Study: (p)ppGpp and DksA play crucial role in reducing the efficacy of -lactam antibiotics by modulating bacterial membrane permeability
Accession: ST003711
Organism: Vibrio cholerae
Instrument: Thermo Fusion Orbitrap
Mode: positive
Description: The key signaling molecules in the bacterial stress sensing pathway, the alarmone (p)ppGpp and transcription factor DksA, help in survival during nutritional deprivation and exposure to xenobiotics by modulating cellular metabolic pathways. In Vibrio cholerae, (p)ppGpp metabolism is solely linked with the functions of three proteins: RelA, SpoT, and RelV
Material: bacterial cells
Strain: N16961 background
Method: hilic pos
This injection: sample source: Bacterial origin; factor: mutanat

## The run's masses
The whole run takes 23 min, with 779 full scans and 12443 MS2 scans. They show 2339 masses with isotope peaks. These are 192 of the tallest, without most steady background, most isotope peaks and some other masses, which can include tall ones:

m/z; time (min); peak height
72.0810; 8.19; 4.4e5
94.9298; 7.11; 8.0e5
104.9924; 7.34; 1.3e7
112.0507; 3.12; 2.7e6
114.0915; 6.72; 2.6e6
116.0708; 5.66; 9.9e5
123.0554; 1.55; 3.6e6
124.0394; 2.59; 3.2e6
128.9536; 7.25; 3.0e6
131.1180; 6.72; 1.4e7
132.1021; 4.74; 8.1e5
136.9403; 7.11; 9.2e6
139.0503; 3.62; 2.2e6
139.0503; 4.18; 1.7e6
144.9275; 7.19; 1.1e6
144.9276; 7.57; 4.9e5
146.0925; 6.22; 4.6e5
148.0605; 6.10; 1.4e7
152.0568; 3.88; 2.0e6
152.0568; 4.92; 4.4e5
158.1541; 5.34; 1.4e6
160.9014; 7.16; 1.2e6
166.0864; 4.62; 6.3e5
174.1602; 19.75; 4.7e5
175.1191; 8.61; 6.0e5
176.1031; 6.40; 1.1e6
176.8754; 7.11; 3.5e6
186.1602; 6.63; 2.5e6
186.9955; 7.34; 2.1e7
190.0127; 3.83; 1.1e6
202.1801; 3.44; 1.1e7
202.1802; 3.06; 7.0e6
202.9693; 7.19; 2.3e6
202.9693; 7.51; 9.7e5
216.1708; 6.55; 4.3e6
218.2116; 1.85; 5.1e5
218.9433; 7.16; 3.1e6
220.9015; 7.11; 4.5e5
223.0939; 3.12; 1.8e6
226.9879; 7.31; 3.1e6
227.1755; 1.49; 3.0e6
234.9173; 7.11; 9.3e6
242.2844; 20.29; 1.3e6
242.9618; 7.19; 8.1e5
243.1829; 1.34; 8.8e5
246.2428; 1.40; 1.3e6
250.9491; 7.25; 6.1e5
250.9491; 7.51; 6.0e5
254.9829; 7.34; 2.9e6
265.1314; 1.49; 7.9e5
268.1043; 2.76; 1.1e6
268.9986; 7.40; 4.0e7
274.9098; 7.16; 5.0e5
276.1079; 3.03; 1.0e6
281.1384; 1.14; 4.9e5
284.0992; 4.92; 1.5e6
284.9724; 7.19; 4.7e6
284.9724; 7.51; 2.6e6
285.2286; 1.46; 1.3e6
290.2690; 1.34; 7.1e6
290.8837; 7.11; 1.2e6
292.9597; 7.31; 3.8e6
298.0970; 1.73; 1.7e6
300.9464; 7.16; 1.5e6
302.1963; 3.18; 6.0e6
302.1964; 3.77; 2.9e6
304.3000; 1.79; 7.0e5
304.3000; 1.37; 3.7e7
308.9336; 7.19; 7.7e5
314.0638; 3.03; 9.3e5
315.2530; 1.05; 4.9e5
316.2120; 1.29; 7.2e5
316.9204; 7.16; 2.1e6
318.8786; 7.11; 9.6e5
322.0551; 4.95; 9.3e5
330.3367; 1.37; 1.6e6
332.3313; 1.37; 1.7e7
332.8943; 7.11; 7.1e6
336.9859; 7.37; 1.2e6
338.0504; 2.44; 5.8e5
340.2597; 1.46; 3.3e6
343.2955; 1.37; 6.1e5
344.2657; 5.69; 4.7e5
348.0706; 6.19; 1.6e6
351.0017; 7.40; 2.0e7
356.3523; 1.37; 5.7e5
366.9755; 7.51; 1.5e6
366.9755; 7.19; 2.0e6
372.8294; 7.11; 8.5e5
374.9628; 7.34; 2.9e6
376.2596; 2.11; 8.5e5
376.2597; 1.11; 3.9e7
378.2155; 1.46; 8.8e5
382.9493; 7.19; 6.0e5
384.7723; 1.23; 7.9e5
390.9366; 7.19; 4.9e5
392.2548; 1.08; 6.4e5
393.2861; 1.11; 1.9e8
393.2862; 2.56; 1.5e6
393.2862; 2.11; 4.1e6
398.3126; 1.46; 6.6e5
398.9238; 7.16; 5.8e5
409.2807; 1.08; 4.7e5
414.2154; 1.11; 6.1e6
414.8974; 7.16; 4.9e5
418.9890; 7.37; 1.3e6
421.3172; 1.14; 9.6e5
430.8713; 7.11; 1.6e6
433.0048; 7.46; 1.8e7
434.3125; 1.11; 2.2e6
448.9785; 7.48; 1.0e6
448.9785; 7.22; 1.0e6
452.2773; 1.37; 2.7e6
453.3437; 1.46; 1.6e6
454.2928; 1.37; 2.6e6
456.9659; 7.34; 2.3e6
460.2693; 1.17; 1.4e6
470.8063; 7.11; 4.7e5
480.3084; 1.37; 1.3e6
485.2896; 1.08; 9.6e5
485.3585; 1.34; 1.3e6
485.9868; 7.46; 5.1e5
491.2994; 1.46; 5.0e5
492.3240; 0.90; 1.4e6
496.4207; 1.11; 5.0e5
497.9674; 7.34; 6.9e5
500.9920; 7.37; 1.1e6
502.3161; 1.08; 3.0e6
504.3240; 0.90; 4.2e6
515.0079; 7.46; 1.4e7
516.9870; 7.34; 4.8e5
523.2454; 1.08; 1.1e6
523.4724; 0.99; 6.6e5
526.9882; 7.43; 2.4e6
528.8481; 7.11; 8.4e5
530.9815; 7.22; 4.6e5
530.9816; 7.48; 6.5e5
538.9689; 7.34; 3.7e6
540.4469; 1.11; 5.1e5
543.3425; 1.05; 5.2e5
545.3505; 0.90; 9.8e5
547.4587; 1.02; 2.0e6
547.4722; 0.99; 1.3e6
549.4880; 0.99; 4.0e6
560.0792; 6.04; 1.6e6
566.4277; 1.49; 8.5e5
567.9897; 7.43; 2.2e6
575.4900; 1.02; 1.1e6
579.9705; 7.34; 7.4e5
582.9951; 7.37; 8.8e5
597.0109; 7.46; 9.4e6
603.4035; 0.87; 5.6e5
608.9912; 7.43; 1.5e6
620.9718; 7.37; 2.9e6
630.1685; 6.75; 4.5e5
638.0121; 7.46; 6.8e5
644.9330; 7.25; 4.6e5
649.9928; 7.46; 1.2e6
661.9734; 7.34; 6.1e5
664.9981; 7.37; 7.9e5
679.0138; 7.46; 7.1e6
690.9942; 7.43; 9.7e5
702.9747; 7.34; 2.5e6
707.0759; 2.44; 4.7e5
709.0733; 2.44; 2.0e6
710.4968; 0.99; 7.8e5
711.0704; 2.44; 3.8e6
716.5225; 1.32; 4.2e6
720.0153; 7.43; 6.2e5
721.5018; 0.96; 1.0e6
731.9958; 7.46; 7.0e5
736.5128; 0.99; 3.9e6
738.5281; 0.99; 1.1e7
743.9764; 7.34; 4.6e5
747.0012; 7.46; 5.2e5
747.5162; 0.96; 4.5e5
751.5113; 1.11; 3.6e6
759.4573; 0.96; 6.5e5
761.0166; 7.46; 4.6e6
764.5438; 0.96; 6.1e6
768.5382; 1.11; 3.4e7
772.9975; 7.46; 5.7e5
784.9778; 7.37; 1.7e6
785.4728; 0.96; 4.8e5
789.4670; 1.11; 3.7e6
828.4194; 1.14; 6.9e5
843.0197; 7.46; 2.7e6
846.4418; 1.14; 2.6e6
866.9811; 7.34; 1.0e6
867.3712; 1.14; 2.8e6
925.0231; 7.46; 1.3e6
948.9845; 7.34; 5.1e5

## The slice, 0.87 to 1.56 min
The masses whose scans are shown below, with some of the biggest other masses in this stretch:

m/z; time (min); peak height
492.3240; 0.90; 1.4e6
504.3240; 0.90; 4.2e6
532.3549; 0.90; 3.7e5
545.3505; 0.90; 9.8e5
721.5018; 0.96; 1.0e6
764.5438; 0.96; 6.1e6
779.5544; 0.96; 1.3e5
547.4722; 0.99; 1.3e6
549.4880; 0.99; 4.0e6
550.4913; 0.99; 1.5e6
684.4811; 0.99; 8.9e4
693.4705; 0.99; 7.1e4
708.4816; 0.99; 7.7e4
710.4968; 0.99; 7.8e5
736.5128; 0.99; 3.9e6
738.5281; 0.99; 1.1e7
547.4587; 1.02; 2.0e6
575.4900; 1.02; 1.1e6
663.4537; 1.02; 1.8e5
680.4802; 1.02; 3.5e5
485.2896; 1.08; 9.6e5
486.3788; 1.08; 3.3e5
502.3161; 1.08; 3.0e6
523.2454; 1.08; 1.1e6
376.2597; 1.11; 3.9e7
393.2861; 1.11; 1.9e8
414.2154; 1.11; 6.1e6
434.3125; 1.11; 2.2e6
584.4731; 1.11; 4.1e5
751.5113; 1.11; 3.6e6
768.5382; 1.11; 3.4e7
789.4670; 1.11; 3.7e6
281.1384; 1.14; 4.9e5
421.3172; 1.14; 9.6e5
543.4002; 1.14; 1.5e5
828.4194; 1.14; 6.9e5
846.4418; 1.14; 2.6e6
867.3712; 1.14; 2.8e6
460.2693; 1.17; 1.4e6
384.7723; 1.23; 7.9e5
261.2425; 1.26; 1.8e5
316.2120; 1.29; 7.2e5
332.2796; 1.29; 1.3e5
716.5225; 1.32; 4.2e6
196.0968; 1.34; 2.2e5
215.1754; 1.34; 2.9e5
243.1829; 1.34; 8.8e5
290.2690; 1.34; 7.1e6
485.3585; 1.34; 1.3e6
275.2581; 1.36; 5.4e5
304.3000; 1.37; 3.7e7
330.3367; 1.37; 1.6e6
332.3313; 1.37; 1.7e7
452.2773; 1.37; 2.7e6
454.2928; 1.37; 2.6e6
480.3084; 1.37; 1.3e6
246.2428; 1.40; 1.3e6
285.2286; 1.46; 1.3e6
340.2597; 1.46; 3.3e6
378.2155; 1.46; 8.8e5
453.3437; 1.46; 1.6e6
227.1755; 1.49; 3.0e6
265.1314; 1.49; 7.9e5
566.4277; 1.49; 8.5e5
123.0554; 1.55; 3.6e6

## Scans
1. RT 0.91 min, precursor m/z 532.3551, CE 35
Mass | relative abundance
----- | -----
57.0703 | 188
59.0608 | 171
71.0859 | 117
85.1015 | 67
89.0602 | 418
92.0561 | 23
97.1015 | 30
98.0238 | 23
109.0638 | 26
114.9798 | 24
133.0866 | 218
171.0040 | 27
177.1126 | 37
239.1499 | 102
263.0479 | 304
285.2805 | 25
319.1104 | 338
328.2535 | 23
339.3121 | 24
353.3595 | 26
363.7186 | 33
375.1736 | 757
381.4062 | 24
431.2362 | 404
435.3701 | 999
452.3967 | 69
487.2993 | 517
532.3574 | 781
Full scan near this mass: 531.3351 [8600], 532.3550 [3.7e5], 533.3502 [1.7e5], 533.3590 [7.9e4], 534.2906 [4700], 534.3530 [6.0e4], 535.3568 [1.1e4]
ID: Mass differences fit C2H7N to 487.2993.

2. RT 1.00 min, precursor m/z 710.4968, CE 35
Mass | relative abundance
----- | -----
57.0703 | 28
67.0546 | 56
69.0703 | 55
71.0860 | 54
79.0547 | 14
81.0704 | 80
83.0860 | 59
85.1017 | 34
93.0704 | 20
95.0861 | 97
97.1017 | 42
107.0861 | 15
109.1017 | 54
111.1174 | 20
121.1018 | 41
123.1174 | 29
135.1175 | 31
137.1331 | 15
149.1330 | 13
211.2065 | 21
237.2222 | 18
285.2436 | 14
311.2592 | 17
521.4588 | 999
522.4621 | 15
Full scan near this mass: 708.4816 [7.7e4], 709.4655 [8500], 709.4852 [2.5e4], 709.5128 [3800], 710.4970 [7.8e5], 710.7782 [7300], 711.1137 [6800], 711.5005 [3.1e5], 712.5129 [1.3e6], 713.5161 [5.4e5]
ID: Level 3: PG 30:1 | C36H69O10P | [M+NH4]+.
Annotated peaks: 521.4588 C33H61O4+; 121.1018 C9H13+; 109.1017 C8H13+; 97.1017 C7H13+; 95.0861 C7H11+; 83.0860 C6H11+; 81.0704 C6H9+; 71.0860 C5H11+; 69.0703 C5H9+; 67.0546 C5H7+

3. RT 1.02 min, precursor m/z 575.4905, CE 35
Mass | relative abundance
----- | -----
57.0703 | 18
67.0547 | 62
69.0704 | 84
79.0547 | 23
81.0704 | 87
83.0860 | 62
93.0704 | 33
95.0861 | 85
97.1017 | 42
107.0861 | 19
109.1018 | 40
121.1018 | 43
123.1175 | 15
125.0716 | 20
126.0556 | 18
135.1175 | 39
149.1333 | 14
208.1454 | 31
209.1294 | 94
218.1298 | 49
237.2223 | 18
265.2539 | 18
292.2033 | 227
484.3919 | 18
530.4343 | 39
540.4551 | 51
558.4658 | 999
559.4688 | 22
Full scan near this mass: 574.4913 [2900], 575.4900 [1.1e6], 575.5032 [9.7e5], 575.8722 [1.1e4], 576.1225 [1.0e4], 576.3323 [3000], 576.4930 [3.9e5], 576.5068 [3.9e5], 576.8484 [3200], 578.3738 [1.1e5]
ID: Ion formula probably C34H63N4O3+.
Annotated peaks: 558.4658 C34H60N3O3+; 540.4551 C34H58N3O2+; 292.2033 C16H26N3O2+; 218.1298 C12H16N3O+; 209.1294 C11H17N2O2+; 121.1018 C9H13+; 109.1018 C8H13+; 97.1017 C7H13+; 95.0861 C7H11+; 83.0860 C6H11+; 81.0704 C6H9+; 69.0704 C5H9+; 67.0547 C5H7+

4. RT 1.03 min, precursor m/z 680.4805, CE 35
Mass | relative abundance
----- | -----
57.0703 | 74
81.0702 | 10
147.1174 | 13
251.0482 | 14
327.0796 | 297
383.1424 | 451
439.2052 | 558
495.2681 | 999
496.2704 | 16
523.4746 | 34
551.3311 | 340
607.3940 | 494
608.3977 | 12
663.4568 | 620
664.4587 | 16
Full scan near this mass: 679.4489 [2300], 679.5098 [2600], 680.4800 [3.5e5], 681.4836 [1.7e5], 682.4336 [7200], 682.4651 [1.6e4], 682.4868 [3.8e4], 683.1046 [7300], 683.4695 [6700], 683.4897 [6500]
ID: Likely Tris(2,4-di-tert-butylphenyl)phosphate, CC(C)(C)c1ccc(OP(=O)(Oc2ccc(C(C)(C)C)cc2C(C)(C)C)Oc2ccc(C(C)(C)C)cc2C(C)(C)C)c(C(C)(C)C)c1 (C42H63O4P, [M+NH4]+).
Annotated peaks: 663.4568 C42H64O4P+; 607.3940 C38H56O4P+; 551.3311 C34H48O4P+; 495.2681 C30H40O4P+; 439.2052 C26H32O4P+; 383.1424 C22H24O4P+; 327.0796 C18H16O4P+; 57.0703 C4H9+ (*C(C)(C)C)
Possible structures for C42H63O4P [M+NH4]+ (probability): Tris(2,4-di-tert-butylphenyl)phosphate, CC(C)(C)c1ccc(OP(=O)(Oc2ccc(C(C)(C)C)cc2C(C)(C)C)Oc2ccc(C(C)(C)C)cc2C(C)(C)C)c(C(C)(C)C)c1, p=0.85; none of these, p=0.15

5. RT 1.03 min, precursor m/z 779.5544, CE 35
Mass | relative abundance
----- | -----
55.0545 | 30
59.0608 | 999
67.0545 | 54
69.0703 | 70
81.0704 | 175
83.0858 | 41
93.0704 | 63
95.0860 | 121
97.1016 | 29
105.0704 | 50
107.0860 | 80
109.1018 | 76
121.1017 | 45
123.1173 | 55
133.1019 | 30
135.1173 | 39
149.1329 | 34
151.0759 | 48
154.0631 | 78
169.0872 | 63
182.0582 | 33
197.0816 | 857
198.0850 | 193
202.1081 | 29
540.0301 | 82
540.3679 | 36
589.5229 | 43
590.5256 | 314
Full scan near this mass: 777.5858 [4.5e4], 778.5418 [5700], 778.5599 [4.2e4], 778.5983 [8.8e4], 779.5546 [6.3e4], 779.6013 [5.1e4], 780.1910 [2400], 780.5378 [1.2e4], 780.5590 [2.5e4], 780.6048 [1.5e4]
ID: The ion is C40H80N2O10P+. Another ion of the same compound would help confirm this.
Annotated peaks: 197.0816 C10H13O4+; 169.0872 C9H13O3+; 154.0631 C4H13NO3P+; 151.0759 C9H11O2+; 123.1173 C9H15+; 121.1017 C9H13+; 109.1018 C8H13+; 107.0860 C8H11+; 105.0704 C8H9+; 95.0860 C7H11+; 93.0704 C7H9+; 83.0858 C6H11+; 81.0704 C6H9+; 69.0703 C5H9+; 67.0545 C5H7+; 59.0608 C2H7N2+

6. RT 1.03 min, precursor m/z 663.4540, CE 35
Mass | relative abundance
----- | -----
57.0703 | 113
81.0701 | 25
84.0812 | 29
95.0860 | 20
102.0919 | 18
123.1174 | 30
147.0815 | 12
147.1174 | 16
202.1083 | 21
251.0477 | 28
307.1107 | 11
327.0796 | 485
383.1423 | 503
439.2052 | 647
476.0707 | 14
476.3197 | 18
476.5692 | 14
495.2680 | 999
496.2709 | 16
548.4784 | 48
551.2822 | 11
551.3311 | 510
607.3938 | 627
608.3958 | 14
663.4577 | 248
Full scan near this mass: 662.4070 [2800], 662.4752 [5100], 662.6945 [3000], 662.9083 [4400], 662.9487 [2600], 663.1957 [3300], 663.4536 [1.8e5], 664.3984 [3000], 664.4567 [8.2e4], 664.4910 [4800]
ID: Appears at about the same time as scan 4, and together they fit one molecule, C42H63O4P, as [M+NH4]+ there and [M+H]+ here. That would make the ion C42H64O4P+.
Annotated peaks: 663.4577 C42H64O4P+ (precursor); 607.3938 C38H56O4P+; 551.3311 C34H48O4P+; 495.2680 C30H40O4P+; 439.2052 C26H32O4P+; 383.1423 C22H24O4P+; 327.0796 C18H16O4P+; 57.0703 C4H9+

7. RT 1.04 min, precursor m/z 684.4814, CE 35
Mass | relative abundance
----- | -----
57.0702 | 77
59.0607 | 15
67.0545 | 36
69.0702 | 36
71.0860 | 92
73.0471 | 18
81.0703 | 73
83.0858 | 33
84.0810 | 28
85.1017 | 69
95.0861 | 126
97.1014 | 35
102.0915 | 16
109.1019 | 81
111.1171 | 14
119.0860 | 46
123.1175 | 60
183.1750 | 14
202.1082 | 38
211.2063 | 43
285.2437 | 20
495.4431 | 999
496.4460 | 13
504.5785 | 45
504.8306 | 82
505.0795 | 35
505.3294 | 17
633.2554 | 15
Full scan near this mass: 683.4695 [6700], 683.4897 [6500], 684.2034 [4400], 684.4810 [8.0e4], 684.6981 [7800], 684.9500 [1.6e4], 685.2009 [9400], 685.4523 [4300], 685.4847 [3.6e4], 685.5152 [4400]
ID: PG 28:0, C34H67O10P, [M+NH4]+; phosphatidylglycerol (or its isomer BMP) by its class-specific fragments. Only the total of carbons and double bonds is known.
Annotated peaks: 495.4431 C31H59O4+; 211.2063 C14H27O+; 123.1175 C9H15+; 119.0860 C9H11+; 109.1019 C8H13+; 95.0861 C7H11+; 85.1017 C6H13+; 81.0703 C6H9+; 71.0860 C5H11+; 57.0702 C4H9+

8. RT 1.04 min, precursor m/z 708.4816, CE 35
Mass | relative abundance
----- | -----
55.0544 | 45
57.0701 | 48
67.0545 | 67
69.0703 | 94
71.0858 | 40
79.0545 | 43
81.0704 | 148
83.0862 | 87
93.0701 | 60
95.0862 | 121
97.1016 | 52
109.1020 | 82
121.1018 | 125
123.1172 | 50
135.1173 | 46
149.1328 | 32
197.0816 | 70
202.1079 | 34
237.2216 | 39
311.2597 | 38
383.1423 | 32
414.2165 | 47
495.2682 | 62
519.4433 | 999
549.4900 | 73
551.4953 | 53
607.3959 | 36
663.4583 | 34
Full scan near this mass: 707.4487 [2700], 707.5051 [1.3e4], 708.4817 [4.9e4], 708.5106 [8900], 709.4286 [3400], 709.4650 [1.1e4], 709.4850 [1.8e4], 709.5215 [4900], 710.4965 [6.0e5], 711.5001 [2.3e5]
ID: phosphatidylglycerol (or its isomer BMP); PG 30:2; C36H67O10P; [M+NH4]+.
Annotated peaks: 549.4900 C35H65O4+; 519.4433 C33H59O4+; 197.0816 C10H13O4+; 135.1173 C10H15+; 123.1172 C9H15+; 121.1018 C9H13+; 109.1020 C8H13+; 97.1016 C7H13+; 95.0862 C7H11+; 93.0701 C7H9+; 83.0862 C6H11+; 81.0704 C6H9+; 79.0545 C6H7+; 69.0703 C5H9+; 67.0545 C5H7+; 57.0701 C4H9+; 55.0544 C4H7+

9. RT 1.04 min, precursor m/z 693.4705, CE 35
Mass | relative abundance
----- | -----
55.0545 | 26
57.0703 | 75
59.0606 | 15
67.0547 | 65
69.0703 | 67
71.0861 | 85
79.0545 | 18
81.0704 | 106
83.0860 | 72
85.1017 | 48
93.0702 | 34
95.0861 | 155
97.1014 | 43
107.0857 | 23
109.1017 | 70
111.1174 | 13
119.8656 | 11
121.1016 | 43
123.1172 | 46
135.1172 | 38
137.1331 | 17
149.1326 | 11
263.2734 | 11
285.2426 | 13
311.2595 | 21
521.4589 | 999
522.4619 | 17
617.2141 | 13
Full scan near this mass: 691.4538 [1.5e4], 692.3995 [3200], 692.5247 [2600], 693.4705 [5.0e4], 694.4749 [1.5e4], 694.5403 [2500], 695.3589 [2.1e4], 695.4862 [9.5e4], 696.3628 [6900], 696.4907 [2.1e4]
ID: Comes out with scan 2, and together they fit one molecule, C36H69O10P, as [M+NH4]+ there and [M+H]+ here. So this ion is probably C36H70O10P+.
Annotated peaks: 521.4589 C33H61O4+; 123.1172 C9H15+; 121.1016 C9H13+; 109.1017 C8H13+; 97.1014 C7H13+; 95.0861 C7H11+; 85.1017 C6H13+; 83.0860 C6H11+; 81.0704 C6H9+; 71.0861 C5H11+; 69.0703 C5H9+; 67.0547 C5H7+; 57.0703 C4H9+

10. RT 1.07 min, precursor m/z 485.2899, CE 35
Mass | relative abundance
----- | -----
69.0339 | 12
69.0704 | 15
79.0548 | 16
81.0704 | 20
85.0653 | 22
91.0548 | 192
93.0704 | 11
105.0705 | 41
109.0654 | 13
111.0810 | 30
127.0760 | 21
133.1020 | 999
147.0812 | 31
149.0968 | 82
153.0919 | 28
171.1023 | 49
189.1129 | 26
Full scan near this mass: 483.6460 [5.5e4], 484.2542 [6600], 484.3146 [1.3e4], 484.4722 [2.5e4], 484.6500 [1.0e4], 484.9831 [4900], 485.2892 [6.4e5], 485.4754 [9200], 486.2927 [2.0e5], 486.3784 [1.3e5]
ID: C29H40O6, [M+H]+: CCCc1ccc(C2OC(C(O)CO)C3OC(c4ccc(CCC)cc4)OC(CCC)C3O2)cc1 or an isomer (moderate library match).
Annotated peaks: 153.0919 C9H13O2+; 149.0968 C10H13O+; 147.0812 C10H11O+; 133.1020 C10H13+; 111.0810 C7H11O+; 105.0705 C8H9+; 91.0548 C7H7+

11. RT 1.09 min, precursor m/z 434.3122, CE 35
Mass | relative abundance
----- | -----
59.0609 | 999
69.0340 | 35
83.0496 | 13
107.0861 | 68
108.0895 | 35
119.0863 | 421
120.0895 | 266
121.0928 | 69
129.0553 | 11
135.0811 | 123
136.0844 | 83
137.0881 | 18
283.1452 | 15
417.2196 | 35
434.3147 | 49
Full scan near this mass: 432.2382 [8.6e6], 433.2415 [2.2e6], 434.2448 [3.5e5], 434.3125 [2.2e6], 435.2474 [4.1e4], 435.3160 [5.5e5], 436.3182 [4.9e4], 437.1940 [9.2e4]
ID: Ion formula probably C23H40N5O3+. Another ion of the same compound would help confirm this.
Annotated peaks: 434.3147 C23H40N5O3+ (precursor); 135.0811 C9H11O+; 119.0863 C9H11+; 107.0861 C8H11+; 59.0609 C2H7N2+

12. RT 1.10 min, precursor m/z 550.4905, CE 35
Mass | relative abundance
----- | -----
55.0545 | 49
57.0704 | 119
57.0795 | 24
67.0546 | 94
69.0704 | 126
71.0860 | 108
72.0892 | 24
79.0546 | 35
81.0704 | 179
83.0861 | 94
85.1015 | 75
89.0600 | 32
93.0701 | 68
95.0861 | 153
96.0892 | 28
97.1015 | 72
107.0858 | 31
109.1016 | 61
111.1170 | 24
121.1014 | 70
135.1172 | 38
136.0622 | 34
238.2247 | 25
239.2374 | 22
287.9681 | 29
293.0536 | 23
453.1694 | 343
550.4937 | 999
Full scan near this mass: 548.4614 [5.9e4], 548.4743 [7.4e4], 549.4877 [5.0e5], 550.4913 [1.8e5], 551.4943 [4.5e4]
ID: The ion is C35H65O4+. What was isolated is the M+1 isotope of that ion.

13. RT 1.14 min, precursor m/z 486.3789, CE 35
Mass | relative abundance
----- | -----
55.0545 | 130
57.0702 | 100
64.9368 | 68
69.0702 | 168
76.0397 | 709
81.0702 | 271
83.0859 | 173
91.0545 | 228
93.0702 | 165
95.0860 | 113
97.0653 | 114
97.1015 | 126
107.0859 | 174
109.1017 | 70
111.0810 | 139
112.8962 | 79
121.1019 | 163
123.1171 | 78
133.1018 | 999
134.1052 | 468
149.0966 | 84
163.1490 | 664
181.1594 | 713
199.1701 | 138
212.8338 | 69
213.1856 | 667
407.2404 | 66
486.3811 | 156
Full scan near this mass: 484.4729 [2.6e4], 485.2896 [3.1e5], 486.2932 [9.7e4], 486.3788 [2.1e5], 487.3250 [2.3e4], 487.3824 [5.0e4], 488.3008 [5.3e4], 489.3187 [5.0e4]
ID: Formula candidates: C27H52NO6+ 0.89. Assuming C27H52NO6+: fragment formulas: 213.1856 C13H25O2+, 199.1701 C12H23O2+, 181.1594 C12H21O+, 163.1490 C12H19+, 149.0966 C10H13O+, 133.1018 C10H13+, 123.1171 C9H15+, 121.1019 C9H13+, 111.0810 C7H11O+, 109.1017 C8H13+, 107.0859 C8H11+, 97.1015 C7H13+, 97.0653 C6H9O+, 95.0860 C7H11+, 93.0702 C7H9+, 91.0545 C7H7+, 83.0859 C6H11+, 81.0702 C6H9+, 76.0397 C2H6NO2+, 69.0702 C5H9+, 57.0702 C4H9+, 55.0545 C4H7+.

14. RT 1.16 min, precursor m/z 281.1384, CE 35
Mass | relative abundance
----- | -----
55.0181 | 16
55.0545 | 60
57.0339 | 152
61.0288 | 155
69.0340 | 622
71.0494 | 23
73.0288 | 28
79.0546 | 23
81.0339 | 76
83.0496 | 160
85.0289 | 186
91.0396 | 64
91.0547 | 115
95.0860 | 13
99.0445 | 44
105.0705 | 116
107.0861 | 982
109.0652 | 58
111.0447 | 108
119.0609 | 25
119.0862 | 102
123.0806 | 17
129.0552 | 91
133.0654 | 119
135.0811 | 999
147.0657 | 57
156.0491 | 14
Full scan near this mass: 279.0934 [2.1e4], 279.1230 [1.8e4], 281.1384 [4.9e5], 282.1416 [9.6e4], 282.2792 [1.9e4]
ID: The ion is C15H21O5+.
Annotated peaks: 147.0657 C6H11O4+; 135.0811 C9H11O+; 133.0654 C9H9O+; 129.0552 C6H9O3+; 119.0862 C9H11+; 111.0447 C6H7O2+; 109.0652 C7H9O+; 107.0861 C8H11+; 105.0705 C8H9+; 99.0445 C5H7O2+; 91.0547 C7H7+; 91.0396 C3H7O3+; 85.0289 C4H5O2+; 83.0496 C5H7O+; 81.0339 C5H5O+; 69.0340 C4H5O+; 61.0288 C2H5O2+; 57.0339 C3H5O+; 55.0545 C4H7+
Possible structures for C15H22O6 [M+H-H2O]+ (probability): Cc1ccc(C2OC(CO)C(O)C(C(O)CO)O2)cc1C, p=0.27; Cc1ccc(C2OCC(O)C(C(O)C(O)CO)O2)cc1C, p=0.09; Cc1ccc(C2OCC(O)C(C(O)C(O)CO)O2)c(C)c1, p=0.07; none of these, p=0.57

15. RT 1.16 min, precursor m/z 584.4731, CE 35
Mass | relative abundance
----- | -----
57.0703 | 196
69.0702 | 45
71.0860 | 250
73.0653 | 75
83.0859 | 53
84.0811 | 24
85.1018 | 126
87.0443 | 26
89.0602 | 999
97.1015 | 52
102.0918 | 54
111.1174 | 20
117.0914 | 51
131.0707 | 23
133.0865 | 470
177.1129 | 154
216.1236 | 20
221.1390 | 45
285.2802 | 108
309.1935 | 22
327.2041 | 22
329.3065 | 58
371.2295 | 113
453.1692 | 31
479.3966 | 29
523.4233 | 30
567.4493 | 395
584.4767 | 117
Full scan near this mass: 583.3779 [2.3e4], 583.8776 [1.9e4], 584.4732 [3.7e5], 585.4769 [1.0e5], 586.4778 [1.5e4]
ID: The ion is C30H66NO9+. Likely class: Organooxygen compounds.
Annotated peaks: 584.4767 C30H66NO9+ (precursor); 567.4493 C30H63O9+; 371.2295 C16H35O9+; 285.2802 C18H37O2+; 221.1390 C10H21O5+; 177.1129 C8H17O4+; 133.0865 C6H13O3+; 117.0914 C6H13O2+; 97.1015 C7H13+; 89.0602 C4H9O2+; 85.1018 C6H13+; 83.0859 C6H11+; 73.0653 C4H9O+; 71.0860 C5H11+; 69.0702 C5H9+; 57.0703 C4H9+

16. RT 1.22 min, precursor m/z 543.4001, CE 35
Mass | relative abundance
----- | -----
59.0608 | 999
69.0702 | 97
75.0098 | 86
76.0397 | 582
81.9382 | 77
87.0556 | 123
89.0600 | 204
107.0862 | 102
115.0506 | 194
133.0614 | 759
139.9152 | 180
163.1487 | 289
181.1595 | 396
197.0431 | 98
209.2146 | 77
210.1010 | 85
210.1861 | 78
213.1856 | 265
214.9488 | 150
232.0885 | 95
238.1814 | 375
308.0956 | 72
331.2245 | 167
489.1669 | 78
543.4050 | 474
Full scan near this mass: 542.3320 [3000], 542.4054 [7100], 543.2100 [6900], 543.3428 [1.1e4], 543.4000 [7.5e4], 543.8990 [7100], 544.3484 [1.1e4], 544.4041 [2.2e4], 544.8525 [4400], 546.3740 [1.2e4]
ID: C29H55N2O7+; most likely C29H54N2O7 as [M+H]+. No structure assigned. Likely class: Carboxylic acids and derivatives.
Annotated peaks: 543.4050 C29H55N2O7+ (precursor); 331.2245 C16H31N2O5+; 238.1814 C14H24NO2+; 213.1856 C13H25O2+; 210.1861 C13H24NO+; 181.1595 C12H21O+; 163.1487 C12H19+; 133.0614 C4H9N2O3+; 115.0506 C4H7N2O2+; 107.0862 C8H11+; 87.0556 C3H7N2O+; 76.0397 C2H6NO2+; 69.0702 C5H9+; 59.0608 C2H7N2+

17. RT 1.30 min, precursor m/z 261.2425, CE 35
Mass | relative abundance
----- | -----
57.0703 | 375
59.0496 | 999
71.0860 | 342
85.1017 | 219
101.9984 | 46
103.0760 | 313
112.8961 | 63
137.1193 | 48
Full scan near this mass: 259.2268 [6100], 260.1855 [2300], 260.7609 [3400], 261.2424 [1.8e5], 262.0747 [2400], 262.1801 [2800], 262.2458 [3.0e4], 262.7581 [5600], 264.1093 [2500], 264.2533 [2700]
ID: C15H33O3+; most likely C15H32O3 as [M+H]+. No structure assigned.
Annotated peaks: 103.0760 C5H11O2+; 85.1017 C6H13+; 71.0860 C5H11+; 59.0496 C3H7O+; 57.0703 C4H9+
Possible structures for C15H32O3 [M+H]+ (probability): 1-[2-(2-methoxyethoxy)ethoxy]decane, CCCCCCCCCCOCCOCCOC, p=0.45; none of these, p=0.55

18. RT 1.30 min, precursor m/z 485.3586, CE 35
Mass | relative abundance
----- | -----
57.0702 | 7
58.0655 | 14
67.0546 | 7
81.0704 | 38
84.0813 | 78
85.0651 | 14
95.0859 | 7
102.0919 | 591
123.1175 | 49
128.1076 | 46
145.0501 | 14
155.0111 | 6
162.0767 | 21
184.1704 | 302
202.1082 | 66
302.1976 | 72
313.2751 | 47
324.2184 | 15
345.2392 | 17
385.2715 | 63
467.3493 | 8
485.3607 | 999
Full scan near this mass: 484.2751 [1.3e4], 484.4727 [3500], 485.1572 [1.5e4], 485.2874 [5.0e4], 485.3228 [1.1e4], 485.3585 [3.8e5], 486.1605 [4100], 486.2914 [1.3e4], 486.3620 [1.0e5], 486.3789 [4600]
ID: The ion is C26H49N2O6+.
Annotated peaks: 485.3607 C26H49N2O6+ (precursor); 385.2715 C20H37N2O5+; 313.2751 C19H37O3+; 302.1976 C15H28NO5+; 202.1082 C9H16NO4+; 184.1704 C11H22NO+; 128.1076 C7H14NO+; 123.1175 C9H15+; 102.0919 C5H12NO+; 84.0813 C5H10N+; 81.0704 C6H9+

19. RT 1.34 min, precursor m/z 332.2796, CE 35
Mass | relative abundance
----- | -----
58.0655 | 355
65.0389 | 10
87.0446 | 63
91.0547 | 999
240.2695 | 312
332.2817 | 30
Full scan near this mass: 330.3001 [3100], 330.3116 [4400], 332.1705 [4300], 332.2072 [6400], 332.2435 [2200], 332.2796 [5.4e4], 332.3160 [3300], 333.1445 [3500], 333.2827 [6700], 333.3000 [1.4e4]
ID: The ion is C18H38NO4+.
Annotated peaks: 332.2817 C18H38NO4+ (precursor); 240.2695 C16H34N+; 91.0547 C7H7+; 87.0446 C4H7O2+

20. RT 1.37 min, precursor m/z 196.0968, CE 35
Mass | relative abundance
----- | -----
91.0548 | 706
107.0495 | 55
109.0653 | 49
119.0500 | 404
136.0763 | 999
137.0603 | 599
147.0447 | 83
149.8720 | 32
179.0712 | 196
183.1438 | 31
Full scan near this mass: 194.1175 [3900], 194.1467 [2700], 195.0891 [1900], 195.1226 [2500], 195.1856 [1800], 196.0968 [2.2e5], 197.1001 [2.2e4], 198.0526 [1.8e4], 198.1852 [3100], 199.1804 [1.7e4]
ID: Tyrosine methyl ester, C10H13NO3, [M+H]+, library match (level 2). SMILES COC(=O)C(N)Cc1ccc(O)cc1 No standard was run, so an isomer is possible.
Annotated peaks: 179.0712 C10H11O3+; 147.0447 C9H7O2+; 137.0603 C8H9O2+; 136.0763 C8H10NO+ tyrosine immonium; 119.0500 C8H7O+; 109.0653 C7H9O+ (*Cc1ccc(O)cc1); 107.0495 C7H7O+ hydroxybenzyl; 91.0548 C7H7+ benzyl/tropylium

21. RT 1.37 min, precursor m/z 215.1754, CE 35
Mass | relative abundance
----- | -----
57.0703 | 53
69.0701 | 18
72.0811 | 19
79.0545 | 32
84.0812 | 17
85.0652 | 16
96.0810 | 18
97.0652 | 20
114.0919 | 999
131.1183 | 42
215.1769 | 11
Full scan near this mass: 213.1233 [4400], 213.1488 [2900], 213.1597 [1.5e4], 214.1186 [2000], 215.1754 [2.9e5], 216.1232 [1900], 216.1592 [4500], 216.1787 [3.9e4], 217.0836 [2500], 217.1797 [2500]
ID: C11H23N2O2+; most likely C11H22N2O2 as [M+H]+. No structure assigned. Likely class: Fatty Acyls.
Annotated peaks: 215.1769 C11H23N2O2+ (precursor); 131.1183 C6H15N2O+; 114.0919 C6H12NO+; 57.0703 C4H9+
Possible structures for C11H22N2O2 [M+H]+ (probability): 6-(pentanoylamino)hexanamide, CCCCC(=O)NCCCCCC(N)=O, p=0.43; none of these, p=0.57

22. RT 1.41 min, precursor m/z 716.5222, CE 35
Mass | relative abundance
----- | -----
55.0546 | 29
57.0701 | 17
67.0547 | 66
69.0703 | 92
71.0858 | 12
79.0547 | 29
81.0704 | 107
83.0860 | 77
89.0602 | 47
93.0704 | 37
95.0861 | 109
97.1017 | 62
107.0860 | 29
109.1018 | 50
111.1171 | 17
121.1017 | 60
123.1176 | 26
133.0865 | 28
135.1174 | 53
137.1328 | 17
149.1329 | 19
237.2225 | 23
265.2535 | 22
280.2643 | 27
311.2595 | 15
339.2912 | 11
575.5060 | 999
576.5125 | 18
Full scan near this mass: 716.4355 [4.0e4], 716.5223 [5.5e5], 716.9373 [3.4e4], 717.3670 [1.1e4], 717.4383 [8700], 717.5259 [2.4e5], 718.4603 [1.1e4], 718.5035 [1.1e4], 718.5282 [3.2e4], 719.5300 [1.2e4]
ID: Level 3: PE 34:2 | C39H74NO8P | [M+H]+.
Annotated peaks: 575.5060 C37H67O4+; 135.1174 C10H15+; 121.1017 C9H13+; 109.1018 C8H13+; 97.1017 C7H13+; 95.0861 C7H11+; 83.0860 C6H11+; 81.0704 C6H9+; 69.0703 C5H9+; 67.0547 C5H7+

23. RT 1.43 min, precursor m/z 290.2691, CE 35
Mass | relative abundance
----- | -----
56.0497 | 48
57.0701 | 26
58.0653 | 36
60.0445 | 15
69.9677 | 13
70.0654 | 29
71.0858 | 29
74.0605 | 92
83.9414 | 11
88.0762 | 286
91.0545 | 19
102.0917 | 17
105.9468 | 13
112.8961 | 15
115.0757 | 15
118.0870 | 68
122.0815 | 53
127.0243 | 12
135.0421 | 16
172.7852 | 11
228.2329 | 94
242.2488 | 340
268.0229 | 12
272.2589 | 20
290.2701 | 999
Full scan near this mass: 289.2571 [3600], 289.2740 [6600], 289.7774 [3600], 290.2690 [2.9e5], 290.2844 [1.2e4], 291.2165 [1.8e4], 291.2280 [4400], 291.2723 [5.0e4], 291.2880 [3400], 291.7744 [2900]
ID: The ion is C16H36NO3+.
Annotated peaks: 290.2701 C16H36NO3+ (precursor); 272.2589 C16H34NO2+; 242.2488 C15H32NO+; 228.2329 C14H30NO+; 122.0815 C4H12NO3+; 118.0870 C5H12NO2+; 115.0757 C6H11O2+; 102.0917 C5H12NO+; 91.0545 C7H7+; 88.0762 C4H10NO+; 74.0605 C3H8NO+; 71.0858 C5H11+; 70.0654 C4H8N+; 60.0445 C2H6NO+; 58.0653 C3H8N+; 57.0701 C4H9+; 56.0497 C3H6N+

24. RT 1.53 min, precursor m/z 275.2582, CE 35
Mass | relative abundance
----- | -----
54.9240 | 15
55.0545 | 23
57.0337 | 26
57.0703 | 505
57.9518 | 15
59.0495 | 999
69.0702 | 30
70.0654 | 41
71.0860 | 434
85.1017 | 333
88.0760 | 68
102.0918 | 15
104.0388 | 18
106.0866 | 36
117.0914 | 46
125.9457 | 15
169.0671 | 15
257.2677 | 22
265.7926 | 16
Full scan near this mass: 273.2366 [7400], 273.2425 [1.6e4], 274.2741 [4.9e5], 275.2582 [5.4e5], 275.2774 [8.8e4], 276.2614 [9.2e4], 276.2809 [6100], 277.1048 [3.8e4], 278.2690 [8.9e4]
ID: C16H35O3+; most likely C16H34O3 as [M+H]+. No structure assigned.
Annotated peaks: 117.0914 C6H13O2+; 85.1017 C6H13+; 71.0860 C5H11+; 59.0495 C3H7O+; 57.0703 C4H9+
Possible structures for C16H34O3 [M+H]+ (probability): 1-(1-decoxypropan-2-yloxy)propan-2-ol, CCCCCCCCCCOCC(C)OCC(C)O, p=0.11; CC(C)CCCC(C)CCOCC(C)OCC(C)O (in silico), p=0.08; none of these, p=0.81

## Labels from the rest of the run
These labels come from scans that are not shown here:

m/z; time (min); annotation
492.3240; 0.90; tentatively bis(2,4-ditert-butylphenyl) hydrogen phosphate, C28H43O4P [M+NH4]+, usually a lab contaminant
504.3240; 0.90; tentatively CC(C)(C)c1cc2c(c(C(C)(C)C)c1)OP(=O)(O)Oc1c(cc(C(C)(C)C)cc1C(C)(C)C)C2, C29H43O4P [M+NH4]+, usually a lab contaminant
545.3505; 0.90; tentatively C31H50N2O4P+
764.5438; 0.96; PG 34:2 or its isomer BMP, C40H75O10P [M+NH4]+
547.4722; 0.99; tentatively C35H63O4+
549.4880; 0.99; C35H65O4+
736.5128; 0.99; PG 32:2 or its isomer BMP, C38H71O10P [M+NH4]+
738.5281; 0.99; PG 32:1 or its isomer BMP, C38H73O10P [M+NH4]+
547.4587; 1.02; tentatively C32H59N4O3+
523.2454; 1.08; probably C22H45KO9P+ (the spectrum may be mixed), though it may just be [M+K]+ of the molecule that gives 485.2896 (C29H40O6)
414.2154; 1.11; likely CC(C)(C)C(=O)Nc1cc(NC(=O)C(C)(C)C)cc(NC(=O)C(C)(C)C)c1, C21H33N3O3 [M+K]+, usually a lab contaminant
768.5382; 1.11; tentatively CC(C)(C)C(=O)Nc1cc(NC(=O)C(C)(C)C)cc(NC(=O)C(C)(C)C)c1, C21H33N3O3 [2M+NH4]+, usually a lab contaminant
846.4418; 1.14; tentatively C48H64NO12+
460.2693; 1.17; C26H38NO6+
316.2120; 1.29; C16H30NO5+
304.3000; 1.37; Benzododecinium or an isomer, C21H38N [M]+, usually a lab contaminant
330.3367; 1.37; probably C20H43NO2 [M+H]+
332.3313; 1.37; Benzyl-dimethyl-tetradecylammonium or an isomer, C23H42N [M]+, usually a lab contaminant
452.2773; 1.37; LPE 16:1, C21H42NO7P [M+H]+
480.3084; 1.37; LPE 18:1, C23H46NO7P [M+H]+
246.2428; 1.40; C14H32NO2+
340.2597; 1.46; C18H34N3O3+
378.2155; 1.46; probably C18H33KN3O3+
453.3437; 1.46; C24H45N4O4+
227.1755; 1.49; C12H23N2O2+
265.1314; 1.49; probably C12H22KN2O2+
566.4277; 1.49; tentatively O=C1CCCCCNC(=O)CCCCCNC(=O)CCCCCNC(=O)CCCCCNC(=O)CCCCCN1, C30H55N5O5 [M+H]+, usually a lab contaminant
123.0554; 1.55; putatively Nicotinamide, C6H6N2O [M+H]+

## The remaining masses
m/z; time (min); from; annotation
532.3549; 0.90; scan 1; unlabelled
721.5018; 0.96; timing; probably [M+H]+ of the molecule that gives 738.5281 (PG 32:1 or its isomer BMP)
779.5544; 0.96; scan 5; probably C40H80N2O10P+
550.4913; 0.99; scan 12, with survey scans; probably an isotope peak of 549.4880
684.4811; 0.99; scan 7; PG 28:0 or its isomer BMP, C34H67O10P [M+NH4]+
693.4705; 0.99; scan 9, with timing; probably [M+H]+ of the molecule that gives 710.4968 (PG 30:1 or its isomer BMP)
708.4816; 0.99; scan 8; PG 30:2 or its isomer BMP, C36H67O10P [M+NH4]+
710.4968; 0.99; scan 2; PG 30:1 or its isomer BMP, C36H69O10P [M+NH4]+
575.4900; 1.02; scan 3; tentatively C34H63N4O3+
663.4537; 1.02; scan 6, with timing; probably [M+H]+ of the molecule that gives 680.4802 (likely Tris(2,4-di-tert-butylphenyl)phosphate), usually a lab contaminant
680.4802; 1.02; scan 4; likely Tris(2,4-di-tert-butylphenyl)phosphate, C42H63O4P [M+NH4]+, usually a lab contaminant
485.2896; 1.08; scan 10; tentatively CCCc1ccc(C2OC(C(O)CO)C3OC(c4ccc(CCC)cc4)OC(CCC)C3O2)cc1 or an isomer, C29H40O6 [M+H]+
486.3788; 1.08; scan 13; unlabelled
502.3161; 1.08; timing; probably [M+NH4]+ of the molecule that gives 485.2896 (C29H40O6)
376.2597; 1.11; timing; probably [M+H]+ of the molecule that gives 414.2154 (C21H33N3O3), usually a lab contaminant
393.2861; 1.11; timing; probably [M+NH4]+ of the molecule that gives 414.2154 (C21H33N3O3), usually a lab contaminant
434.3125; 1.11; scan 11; tentatively C23H40N5O3+
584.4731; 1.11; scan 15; C30H66NO9+, in a PEG-type series, so probably a contaminant
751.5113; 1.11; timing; probably [2M+H]+ of the molecule that gives 414.2154 (C21H33N3O3), usually a lab contaminant
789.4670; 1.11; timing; probably [2M+K]+ of the molecule that gives 414.2154 (C21H33N3O3), usually a lab contaminant
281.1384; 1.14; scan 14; C15H21O5+
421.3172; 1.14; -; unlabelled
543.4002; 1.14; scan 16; probably C29H54N2O7 [M+H]+
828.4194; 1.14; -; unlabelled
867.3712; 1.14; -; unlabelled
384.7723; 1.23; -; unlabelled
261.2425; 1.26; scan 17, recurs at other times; probably C15H32O3 [M+H]+ (perhaps background, or a peak's tail)
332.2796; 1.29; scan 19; C18H38NO4+
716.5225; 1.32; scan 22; PE 34:2, C39H74NO8P [M+H]+
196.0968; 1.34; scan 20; putatively Tyrosine methyl ester, C10H13NO3 [M+H]+
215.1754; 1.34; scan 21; probably C11H22N2O2 [M+H]+
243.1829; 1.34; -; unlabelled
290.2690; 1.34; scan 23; C16H36NO3+
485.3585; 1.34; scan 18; C26H49N2O6+
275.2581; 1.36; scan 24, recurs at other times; probably C16H34O3 [M+H]+ (perhaps background, or a peak's tail)
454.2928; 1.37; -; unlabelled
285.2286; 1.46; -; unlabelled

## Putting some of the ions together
- At 0.99 min, 2 masses probably come from one molecule, PG 30:1 or its isomer BMP (C36H69O10P): 710.4968 [M+NH4]+ and 693.4705 [M+H]+.
- At 0.99 min, 2 masses probably come from one molecule, PG 32:1 or its isomer BMP (C38H73O10P): 738.5281 [M+NH4]+ and 721.5018 [M+H]+.
- At 1.02 min, 2 masses probably come from one molecule, likely Tris(2,4-di-tert-butylphenyl)phosphate (C42H63O4P), usually a lab contaminant: 680.4802 [M+NH4]+ and 663.4537 [M+H]+.
- At 1.08 min, 2 masses probably come from one molecule, tentatively CCCc1ccc(C2OC(C(O)CO)C3OC(c4ccc(CCC)cc4)OC(CCC)C3O2)cc1 or an isomer (C29H40O6): 485.2896 [M+H]+ and 502.3161 [M+NH4]+.
- At 1.11 min, 5 masses probably come from one molecule, likely CC(C)(C)C(=O)Nc1cc(NC(=O)C(C)(C)C)cc(NC(=O)C(C)(C)C)c1 (C21H33N3O3), usually a lab contaminant: 414.2154 [M+K]+, 376.2597 [M+H]+, 393.2861 [M+NH4]+, 751.5113 [2M+H]+ and 789.4670 [2M+K]+.